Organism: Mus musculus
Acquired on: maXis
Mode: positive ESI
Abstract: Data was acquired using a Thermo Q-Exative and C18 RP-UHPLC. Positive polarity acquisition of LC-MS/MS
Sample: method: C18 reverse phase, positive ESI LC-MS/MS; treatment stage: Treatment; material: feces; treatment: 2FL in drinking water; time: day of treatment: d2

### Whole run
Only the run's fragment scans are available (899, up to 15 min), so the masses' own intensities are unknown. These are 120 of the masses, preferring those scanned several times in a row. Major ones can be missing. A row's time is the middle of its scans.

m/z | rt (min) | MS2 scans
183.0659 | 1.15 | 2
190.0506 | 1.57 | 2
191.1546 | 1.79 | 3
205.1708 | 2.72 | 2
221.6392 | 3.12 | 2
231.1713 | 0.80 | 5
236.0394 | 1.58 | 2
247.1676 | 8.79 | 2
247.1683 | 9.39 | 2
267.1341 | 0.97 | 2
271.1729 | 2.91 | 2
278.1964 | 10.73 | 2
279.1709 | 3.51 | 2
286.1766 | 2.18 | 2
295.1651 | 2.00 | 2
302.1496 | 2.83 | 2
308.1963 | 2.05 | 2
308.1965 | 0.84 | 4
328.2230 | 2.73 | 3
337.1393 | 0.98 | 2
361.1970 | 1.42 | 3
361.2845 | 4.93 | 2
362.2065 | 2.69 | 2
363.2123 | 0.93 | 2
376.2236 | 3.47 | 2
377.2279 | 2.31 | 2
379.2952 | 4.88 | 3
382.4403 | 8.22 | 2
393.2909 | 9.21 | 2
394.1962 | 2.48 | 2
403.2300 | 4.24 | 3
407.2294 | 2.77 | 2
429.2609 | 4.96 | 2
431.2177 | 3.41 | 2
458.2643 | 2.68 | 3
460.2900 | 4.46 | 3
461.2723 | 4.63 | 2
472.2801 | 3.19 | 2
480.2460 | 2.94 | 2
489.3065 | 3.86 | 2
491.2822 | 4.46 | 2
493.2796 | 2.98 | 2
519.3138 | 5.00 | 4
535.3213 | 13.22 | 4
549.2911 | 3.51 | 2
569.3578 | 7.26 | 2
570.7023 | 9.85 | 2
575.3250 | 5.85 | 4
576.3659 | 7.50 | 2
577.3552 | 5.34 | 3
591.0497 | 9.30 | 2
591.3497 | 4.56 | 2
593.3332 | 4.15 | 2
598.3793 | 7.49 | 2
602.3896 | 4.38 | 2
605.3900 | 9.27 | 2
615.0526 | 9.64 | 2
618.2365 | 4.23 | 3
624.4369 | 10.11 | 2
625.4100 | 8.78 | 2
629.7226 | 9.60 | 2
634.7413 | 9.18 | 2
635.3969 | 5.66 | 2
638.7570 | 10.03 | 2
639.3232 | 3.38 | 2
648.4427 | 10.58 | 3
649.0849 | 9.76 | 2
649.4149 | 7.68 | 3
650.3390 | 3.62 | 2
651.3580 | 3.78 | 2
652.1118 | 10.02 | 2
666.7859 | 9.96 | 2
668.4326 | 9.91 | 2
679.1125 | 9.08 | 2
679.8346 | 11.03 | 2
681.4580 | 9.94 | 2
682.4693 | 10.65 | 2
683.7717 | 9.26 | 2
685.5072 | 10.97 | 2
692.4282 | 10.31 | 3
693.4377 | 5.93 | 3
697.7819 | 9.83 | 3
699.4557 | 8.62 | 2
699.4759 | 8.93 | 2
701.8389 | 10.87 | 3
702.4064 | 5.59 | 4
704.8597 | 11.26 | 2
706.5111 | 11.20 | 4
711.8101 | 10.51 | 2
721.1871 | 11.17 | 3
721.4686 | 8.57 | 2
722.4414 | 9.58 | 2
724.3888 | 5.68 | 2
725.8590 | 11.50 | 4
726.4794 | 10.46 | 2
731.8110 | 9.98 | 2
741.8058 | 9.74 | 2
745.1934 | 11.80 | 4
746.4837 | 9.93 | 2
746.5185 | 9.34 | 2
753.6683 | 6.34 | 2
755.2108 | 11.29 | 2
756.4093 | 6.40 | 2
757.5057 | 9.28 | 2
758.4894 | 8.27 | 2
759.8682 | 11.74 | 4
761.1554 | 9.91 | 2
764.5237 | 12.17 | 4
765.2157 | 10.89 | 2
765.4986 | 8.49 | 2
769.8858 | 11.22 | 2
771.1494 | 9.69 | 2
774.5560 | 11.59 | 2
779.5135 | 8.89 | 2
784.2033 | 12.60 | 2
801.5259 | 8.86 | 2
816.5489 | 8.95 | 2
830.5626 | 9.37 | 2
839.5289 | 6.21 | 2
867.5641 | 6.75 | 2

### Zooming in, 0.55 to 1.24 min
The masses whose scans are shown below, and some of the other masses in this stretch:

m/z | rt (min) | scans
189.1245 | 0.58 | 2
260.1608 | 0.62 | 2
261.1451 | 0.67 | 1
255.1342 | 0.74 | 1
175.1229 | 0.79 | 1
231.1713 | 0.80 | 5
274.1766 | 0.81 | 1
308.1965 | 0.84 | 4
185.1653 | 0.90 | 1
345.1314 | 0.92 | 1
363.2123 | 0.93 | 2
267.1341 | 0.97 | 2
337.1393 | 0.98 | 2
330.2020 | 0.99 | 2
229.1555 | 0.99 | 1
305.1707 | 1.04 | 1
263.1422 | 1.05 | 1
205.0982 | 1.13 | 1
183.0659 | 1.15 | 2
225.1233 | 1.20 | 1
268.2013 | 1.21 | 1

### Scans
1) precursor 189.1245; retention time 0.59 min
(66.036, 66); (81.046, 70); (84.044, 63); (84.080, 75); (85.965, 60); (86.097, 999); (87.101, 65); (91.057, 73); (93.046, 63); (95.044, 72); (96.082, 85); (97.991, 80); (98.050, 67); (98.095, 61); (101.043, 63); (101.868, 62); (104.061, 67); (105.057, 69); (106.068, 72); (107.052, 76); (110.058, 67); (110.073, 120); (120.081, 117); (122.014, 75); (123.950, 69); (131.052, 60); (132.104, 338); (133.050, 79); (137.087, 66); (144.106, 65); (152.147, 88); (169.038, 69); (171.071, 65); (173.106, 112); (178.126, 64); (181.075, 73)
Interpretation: By mass alone: 86.097 C5H12N+, 84.044 C4H6NO+. Possible markers: 86.097 (leucine or isoleucine immonium). Formula: undetermined. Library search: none.

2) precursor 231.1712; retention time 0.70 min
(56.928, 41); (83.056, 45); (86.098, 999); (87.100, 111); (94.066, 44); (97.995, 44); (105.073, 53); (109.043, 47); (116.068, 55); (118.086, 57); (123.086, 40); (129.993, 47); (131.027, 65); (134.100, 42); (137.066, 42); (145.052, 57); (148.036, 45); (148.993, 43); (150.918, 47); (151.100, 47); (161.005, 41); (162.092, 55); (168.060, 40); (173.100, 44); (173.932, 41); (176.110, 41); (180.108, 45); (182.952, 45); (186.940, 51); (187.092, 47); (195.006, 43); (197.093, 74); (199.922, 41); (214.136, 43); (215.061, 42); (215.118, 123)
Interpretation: Best ion formula, uncertain: C11H23N2O3+. A better scan would help confirm this.

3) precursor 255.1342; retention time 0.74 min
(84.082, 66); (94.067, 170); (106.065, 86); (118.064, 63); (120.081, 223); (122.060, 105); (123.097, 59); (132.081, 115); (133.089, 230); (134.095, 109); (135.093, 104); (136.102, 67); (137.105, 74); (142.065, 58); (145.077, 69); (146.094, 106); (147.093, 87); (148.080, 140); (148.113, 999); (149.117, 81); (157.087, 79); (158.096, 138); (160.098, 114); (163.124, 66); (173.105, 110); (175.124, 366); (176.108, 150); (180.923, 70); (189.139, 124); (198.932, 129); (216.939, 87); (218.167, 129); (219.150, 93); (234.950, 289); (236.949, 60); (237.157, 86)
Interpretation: Ion C12H19N2O4+, likely [M+H]+ of C12H18N2O4; structure open.
Peaks:
- 106.065 = C7H8N+
- 120.081 = C8H10N+
- 122.060 = C7H8NO+
- 132.081 = C9H10N+
- 133.089 = C9H11N+•
- 135.093 = C8H11N2+
- 142.065 = C10H8N+
- 147.093 = C9H11N2+
- 148.113 = C10H14N+
- 157.087 = C8H13O3+ (loss of C4H6N2O)
- 160.098 = C7H14NO3+ (loss of C5H5NO)
- 163.124 = C10H15N2+ (loss of C2H4O4)
- 175.124 = C11H15N2+ (loss of CH4O4)
- 176.108 = C11H14NO+ (loss of CH5NO3)

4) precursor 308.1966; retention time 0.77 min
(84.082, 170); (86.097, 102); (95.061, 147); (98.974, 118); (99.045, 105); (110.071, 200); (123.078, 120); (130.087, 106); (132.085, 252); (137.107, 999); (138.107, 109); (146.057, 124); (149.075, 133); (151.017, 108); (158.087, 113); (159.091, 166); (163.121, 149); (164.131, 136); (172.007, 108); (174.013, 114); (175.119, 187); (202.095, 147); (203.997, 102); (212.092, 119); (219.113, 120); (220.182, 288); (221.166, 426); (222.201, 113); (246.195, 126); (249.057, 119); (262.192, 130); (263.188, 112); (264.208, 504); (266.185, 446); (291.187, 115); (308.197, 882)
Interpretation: Best ion formula, uncertain: C16H26N3O3+.
Peaks:
- 86.097 = C5H12N+
- 95.061 = C5H7N2+
- 99.045 = C5H7O2+
- 110.071 = C5H8N3+
- 123.078 = C6H9N3+•
- 130.087 = C6H12NO2+
- 137.107 = C8H13N2+
- 146.057 = C4H8N3O3+
- 159.091 = C10H11N2+
- 164.131 = C10H16N2+•
- 219.113 = C12H15N2O2+ (loss of C4H11NO)
- 220.182 = C13H22N3+ (loss of C3H4O3)
- 221.166 = C13H21N2O+ (loss of C3H5NO2)
- 262.192 = C15H24N3O+ (loss of CH2O2)
- 264.208 = C15H26N3O+ (loss of CO2)
- 308.197 = C16H26N3O3+ (precursor)

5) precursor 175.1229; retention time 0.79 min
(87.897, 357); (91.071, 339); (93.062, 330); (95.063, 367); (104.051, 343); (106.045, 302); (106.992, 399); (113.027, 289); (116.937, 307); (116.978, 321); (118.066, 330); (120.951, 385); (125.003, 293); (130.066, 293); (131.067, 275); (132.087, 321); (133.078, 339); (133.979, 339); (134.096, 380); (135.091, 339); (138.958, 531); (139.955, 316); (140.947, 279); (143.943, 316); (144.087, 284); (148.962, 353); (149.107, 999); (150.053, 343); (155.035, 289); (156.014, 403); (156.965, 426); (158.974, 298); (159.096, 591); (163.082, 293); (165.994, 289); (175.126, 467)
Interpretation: Best ion formula, uncertain: C11H15N2+. Some main peaks are unassigned, so the spectrum may be mixed.

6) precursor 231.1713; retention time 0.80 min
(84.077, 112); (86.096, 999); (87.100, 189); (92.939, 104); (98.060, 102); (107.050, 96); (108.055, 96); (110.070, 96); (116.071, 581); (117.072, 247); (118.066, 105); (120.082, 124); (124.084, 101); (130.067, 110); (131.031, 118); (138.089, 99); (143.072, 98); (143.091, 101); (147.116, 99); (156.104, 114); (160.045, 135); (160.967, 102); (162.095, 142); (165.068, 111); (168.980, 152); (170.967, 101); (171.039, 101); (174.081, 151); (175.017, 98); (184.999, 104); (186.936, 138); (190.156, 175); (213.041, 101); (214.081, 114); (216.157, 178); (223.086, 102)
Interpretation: Best ion formula, uncertain: C11H23N2O3+. A better scan would help confirm this. Some main peaks are unassigned, so the spectrum may be mixed.

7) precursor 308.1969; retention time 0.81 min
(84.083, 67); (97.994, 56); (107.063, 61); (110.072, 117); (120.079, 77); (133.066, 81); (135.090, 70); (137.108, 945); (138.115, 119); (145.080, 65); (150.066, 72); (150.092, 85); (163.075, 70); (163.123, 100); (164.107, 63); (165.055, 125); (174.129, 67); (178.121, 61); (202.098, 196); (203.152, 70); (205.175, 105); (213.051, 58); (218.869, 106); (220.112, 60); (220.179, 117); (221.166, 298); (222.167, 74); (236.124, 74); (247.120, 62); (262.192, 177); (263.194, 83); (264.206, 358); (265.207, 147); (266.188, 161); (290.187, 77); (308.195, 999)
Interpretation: Neutral losses: C2H2O to 266.188, CH2O2 to 262.192. By mass alone: 164.107 C10H14NO+, 163.123 C10H15N2+, 137.108 C8H13N2+. Formula: undetermined. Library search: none.

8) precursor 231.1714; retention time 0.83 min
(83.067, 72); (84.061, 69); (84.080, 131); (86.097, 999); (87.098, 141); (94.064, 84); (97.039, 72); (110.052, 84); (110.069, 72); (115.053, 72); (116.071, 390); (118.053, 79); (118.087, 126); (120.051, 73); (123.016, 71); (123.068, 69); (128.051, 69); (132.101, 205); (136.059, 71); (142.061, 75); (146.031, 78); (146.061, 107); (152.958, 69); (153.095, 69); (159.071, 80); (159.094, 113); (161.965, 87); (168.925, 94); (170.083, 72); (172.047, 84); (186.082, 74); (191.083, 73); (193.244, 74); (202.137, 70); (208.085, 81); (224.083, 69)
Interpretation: By mass alone: 116.071 C5H10NO2+, 86.097 C5H12N+. Possible markers: 86.097 (leucine or isoleucine immonium). Formula: undetermined. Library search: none.

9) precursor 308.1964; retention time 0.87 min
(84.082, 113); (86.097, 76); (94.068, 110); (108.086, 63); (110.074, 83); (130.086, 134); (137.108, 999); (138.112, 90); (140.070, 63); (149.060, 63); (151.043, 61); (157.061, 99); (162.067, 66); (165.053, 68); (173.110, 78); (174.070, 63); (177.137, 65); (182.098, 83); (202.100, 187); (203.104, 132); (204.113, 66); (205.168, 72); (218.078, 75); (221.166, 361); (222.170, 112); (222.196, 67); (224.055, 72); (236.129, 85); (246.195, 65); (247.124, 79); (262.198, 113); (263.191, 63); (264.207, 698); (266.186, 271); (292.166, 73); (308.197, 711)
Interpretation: Ion C16H26N3O3+, likely [M+H]+ of C16H25N3O3; structure open. A better scan would help confirm this.
Peaks:
- 84.082 = C5H10N+
- 86.097 = C5H12N+
- 130.086 = C6H12NO2+
- 137.108 = C8H13N2+
- 140.070 = C7H10NO2+
- 149.060 = C9H9O2+
- 157.061 = C6H9N2O3+
- 162.067 = C8H8N3O+
- 202.100 = C13H14O2+•
- 204.113 = C11H14N3O+
- 221.166 = C13H21N2O+ (loss of C3H5NO2)
- 222.196 = C13H24N3+ (loss of C3H2O3)
- 236.129 = C13H18NO3+ (loss of C3H8N2)
- 264.207 = C15H26N3O+ (loss of CO2)
- 266.186 = C14H24N3O2+ (loss of C2H2O)
- 292.166 = C15H22N3O3+ (loss of CH4)
- 308.197 = C16H26N3O3+ (precursor)

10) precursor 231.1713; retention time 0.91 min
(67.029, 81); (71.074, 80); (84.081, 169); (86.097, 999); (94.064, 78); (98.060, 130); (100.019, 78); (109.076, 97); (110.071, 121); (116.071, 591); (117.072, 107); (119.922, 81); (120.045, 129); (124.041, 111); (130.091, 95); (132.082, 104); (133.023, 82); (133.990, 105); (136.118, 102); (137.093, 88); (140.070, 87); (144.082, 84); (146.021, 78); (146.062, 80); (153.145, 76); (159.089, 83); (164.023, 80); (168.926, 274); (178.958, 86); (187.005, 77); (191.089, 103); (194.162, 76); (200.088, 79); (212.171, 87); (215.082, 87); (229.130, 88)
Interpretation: Ion C11H23N2O3+, likely [M+H]+ of C11H22N2O3; structure open. Likely class: Carboxylic acids and derivatives. A better scan would help confirm this.
Peaks:
- 67.029 = C3H3N2+
- 84.081 = C5H10N+
- 86.097 = C5H12N+
- 98.060 = C5H8NO+
- 109.076 = C6H9N2+
- 116.071 = C5H10NO2+
- 120.045 = C7H6NO+

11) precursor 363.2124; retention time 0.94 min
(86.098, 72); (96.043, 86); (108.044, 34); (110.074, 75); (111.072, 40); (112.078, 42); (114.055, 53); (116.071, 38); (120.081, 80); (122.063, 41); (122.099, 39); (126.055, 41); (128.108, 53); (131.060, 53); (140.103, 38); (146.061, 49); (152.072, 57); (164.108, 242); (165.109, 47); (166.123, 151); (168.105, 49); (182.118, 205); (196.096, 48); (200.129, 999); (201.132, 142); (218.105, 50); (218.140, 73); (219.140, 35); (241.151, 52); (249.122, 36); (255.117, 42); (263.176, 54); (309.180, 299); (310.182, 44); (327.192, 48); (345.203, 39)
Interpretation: Best ion formula, uncertain: C16H31N2O7+.
Ranked candidates for C16H30N2O7 [M+H]+:
- CC(C)C(NC(=O)C(NCC1(O)OCCC(O)C1O)C(C)C)C(=O)O (in silico), p=0.17
- other, p=0.83
Peaks:
- 114.055 = C5H8NO2+
- 120.081 = C8H10N+
- 126.055 = C6H8NO2+
- 128.108 = C7H14NO+
- 131.060 = C8H7N2+
- 146.061 = C9H8NO+
- 152.072 = C8H10NO2+
- 164.108 = C10H14NO+
- 166.123 = C10H16NO+
- 182.118 = C10H16NO2+
- 200.129 = C10H18NO3+
- 263.176 = C15H23N2O2+
- 327.192 = C16H27N2O5+ (loss of 2 H2O)

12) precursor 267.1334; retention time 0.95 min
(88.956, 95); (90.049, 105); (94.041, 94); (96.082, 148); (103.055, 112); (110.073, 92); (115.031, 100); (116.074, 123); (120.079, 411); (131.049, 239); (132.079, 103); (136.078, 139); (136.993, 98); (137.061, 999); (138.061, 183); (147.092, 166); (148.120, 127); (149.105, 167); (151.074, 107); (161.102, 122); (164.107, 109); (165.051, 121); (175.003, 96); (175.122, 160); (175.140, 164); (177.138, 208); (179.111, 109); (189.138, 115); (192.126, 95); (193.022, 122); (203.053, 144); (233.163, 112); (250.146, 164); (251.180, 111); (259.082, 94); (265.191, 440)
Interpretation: By mass alone: 164.107 C10H14NO+, 147.092 C9H11N2+, 137.061 C8H9O2+, 103.055 C8H7+. Formula: undetermined. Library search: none.

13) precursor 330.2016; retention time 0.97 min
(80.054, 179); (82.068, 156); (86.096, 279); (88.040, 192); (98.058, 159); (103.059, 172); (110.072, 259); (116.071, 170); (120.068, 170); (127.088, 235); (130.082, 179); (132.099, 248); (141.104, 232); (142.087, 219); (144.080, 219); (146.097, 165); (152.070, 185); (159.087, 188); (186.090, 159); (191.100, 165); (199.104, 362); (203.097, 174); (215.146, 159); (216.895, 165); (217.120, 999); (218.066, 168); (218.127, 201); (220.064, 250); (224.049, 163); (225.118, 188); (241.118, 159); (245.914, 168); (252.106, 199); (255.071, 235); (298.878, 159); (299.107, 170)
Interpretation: By mass alone: 152.070 C8H10NO2+, 146.097 C10H12N+, 142.087 C7H12NO2+, 116.071 C5H10NO2+, 110.072 C5H8N3+. Possible markers: 110.072 (histidine immonium). Formula: undetermined. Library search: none.

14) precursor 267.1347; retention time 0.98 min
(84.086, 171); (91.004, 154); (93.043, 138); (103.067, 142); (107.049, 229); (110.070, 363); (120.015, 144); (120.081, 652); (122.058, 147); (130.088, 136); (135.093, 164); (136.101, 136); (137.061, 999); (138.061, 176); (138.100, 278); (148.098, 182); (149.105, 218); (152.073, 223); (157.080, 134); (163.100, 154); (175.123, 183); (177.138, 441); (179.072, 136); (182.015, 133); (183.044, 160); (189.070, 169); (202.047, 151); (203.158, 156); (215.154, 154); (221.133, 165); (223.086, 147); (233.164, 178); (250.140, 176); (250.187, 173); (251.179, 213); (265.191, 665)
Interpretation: Neutral losses: C5H8O4 to 135.093. By mass alone: 148.098 C6H14NO3+, 120.081 C8H10N+, 107.049 C7H7O+. Possible markers: 120.081 (phenylalanine immonium). Formula: undetermined. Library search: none.

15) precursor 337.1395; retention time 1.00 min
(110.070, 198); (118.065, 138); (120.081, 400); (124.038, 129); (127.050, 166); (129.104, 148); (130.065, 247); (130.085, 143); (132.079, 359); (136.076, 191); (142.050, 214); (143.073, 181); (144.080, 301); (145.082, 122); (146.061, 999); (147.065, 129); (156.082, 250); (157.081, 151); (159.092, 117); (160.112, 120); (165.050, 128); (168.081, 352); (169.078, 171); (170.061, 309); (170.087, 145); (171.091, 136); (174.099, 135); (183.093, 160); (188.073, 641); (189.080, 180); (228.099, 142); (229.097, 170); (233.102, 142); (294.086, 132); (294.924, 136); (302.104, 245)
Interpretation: Ion C16H21N2O6+, likely [M+H]+ of C16H20N2O6; structure open.
Peaks:
- 118.065 = C8H8N+
- 120.081 = C8H10N+
- 127.050 = C5H7N2O2+
- 130.065 = C9H8N+
- 136.076 = C8H10NO+
- 142.050 = C6H8NO3+
- 143.073 = C10H9N+•
- 144.080 = C10H10N+
- 146.061 = C9H8NO+
- 156.082 = C11H10N+
- 159.092 = C10H11N2+
- 160.112 = C11H14N+
- 168.081 = C12H10N+
- 170.061 = C11H8NO+
- 228.099 = C11H16O5+•
- 229.097 = C13H13N2O2+
- 233.102 = C10H17O6+
- 294.086 = C13H14N2O6+•
- 302.104 = C16H16NO5+ (loss of H2O + NH3)

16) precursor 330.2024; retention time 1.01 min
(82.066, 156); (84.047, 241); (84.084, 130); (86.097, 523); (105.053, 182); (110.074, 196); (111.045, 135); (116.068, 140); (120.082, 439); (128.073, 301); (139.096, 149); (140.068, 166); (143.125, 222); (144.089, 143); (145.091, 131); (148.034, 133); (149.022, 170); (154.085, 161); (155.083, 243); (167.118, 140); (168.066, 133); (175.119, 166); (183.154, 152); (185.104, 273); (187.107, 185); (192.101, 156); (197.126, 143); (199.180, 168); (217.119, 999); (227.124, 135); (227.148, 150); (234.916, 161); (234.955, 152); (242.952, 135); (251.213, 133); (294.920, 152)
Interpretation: Best ion formula, uncertain: C15H28N3O5+.

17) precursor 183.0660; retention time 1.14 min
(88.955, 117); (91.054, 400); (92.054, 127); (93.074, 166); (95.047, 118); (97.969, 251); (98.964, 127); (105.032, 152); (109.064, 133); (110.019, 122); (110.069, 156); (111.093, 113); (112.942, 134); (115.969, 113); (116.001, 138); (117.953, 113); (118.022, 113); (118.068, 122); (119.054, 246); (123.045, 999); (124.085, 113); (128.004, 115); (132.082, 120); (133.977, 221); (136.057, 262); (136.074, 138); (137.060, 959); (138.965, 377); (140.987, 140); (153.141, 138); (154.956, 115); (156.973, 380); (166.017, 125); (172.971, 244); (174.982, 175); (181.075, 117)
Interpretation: The ion is C9H11O4+. A better scan would help confirm this. Some main peaks are unassigned, so the spectrum may be mixed.

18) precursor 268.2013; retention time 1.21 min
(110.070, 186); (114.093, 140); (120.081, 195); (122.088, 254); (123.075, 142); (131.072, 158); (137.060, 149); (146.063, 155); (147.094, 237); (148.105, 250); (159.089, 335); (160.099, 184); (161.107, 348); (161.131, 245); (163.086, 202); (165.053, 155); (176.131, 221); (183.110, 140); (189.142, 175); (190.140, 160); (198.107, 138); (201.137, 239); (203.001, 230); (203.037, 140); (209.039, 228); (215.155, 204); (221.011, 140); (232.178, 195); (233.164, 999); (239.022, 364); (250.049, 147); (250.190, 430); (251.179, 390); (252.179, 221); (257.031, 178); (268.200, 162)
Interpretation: Neutral losses: H2O + NH3 to 233.164. By mass alone: 137.060 C8H9O2+, 120.081 C8H10N+. Possible markers: 120.081 (phenylalanine immonium). Formula: undetermined. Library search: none.

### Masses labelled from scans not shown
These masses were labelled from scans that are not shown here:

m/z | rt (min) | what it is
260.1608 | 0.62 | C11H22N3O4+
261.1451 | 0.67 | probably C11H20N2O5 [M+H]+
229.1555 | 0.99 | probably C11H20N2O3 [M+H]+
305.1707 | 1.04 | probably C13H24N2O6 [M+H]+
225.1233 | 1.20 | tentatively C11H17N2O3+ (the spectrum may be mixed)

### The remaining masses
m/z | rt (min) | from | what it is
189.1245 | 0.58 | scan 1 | no label
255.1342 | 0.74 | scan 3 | probably C12H18N2O4 [M+H]+
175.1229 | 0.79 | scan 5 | tentatively C11H15N2+ (the spectrum may be mixed)
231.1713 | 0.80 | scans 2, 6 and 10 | probably C11H22N2O3 [M+H]+
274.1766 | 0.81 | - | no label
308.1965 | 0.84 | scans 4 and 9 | probably C16H25N3O3 [M+H]+
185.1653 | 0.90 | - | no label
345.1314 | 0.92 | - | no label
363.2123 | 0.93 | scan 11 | tentatively C16H31N2O7+
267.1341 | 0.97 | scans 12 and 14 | no label
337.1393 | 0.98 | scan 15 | probably C16H20N2O6 [M+H]+
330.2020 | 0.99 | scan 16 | tentatively C15H28N3O5+
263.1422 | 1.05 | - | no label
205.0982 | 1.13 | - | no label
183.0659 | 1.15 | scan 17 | probably C9H11O4+ (the spectrum may be mixed)
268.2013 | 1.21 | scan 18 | no label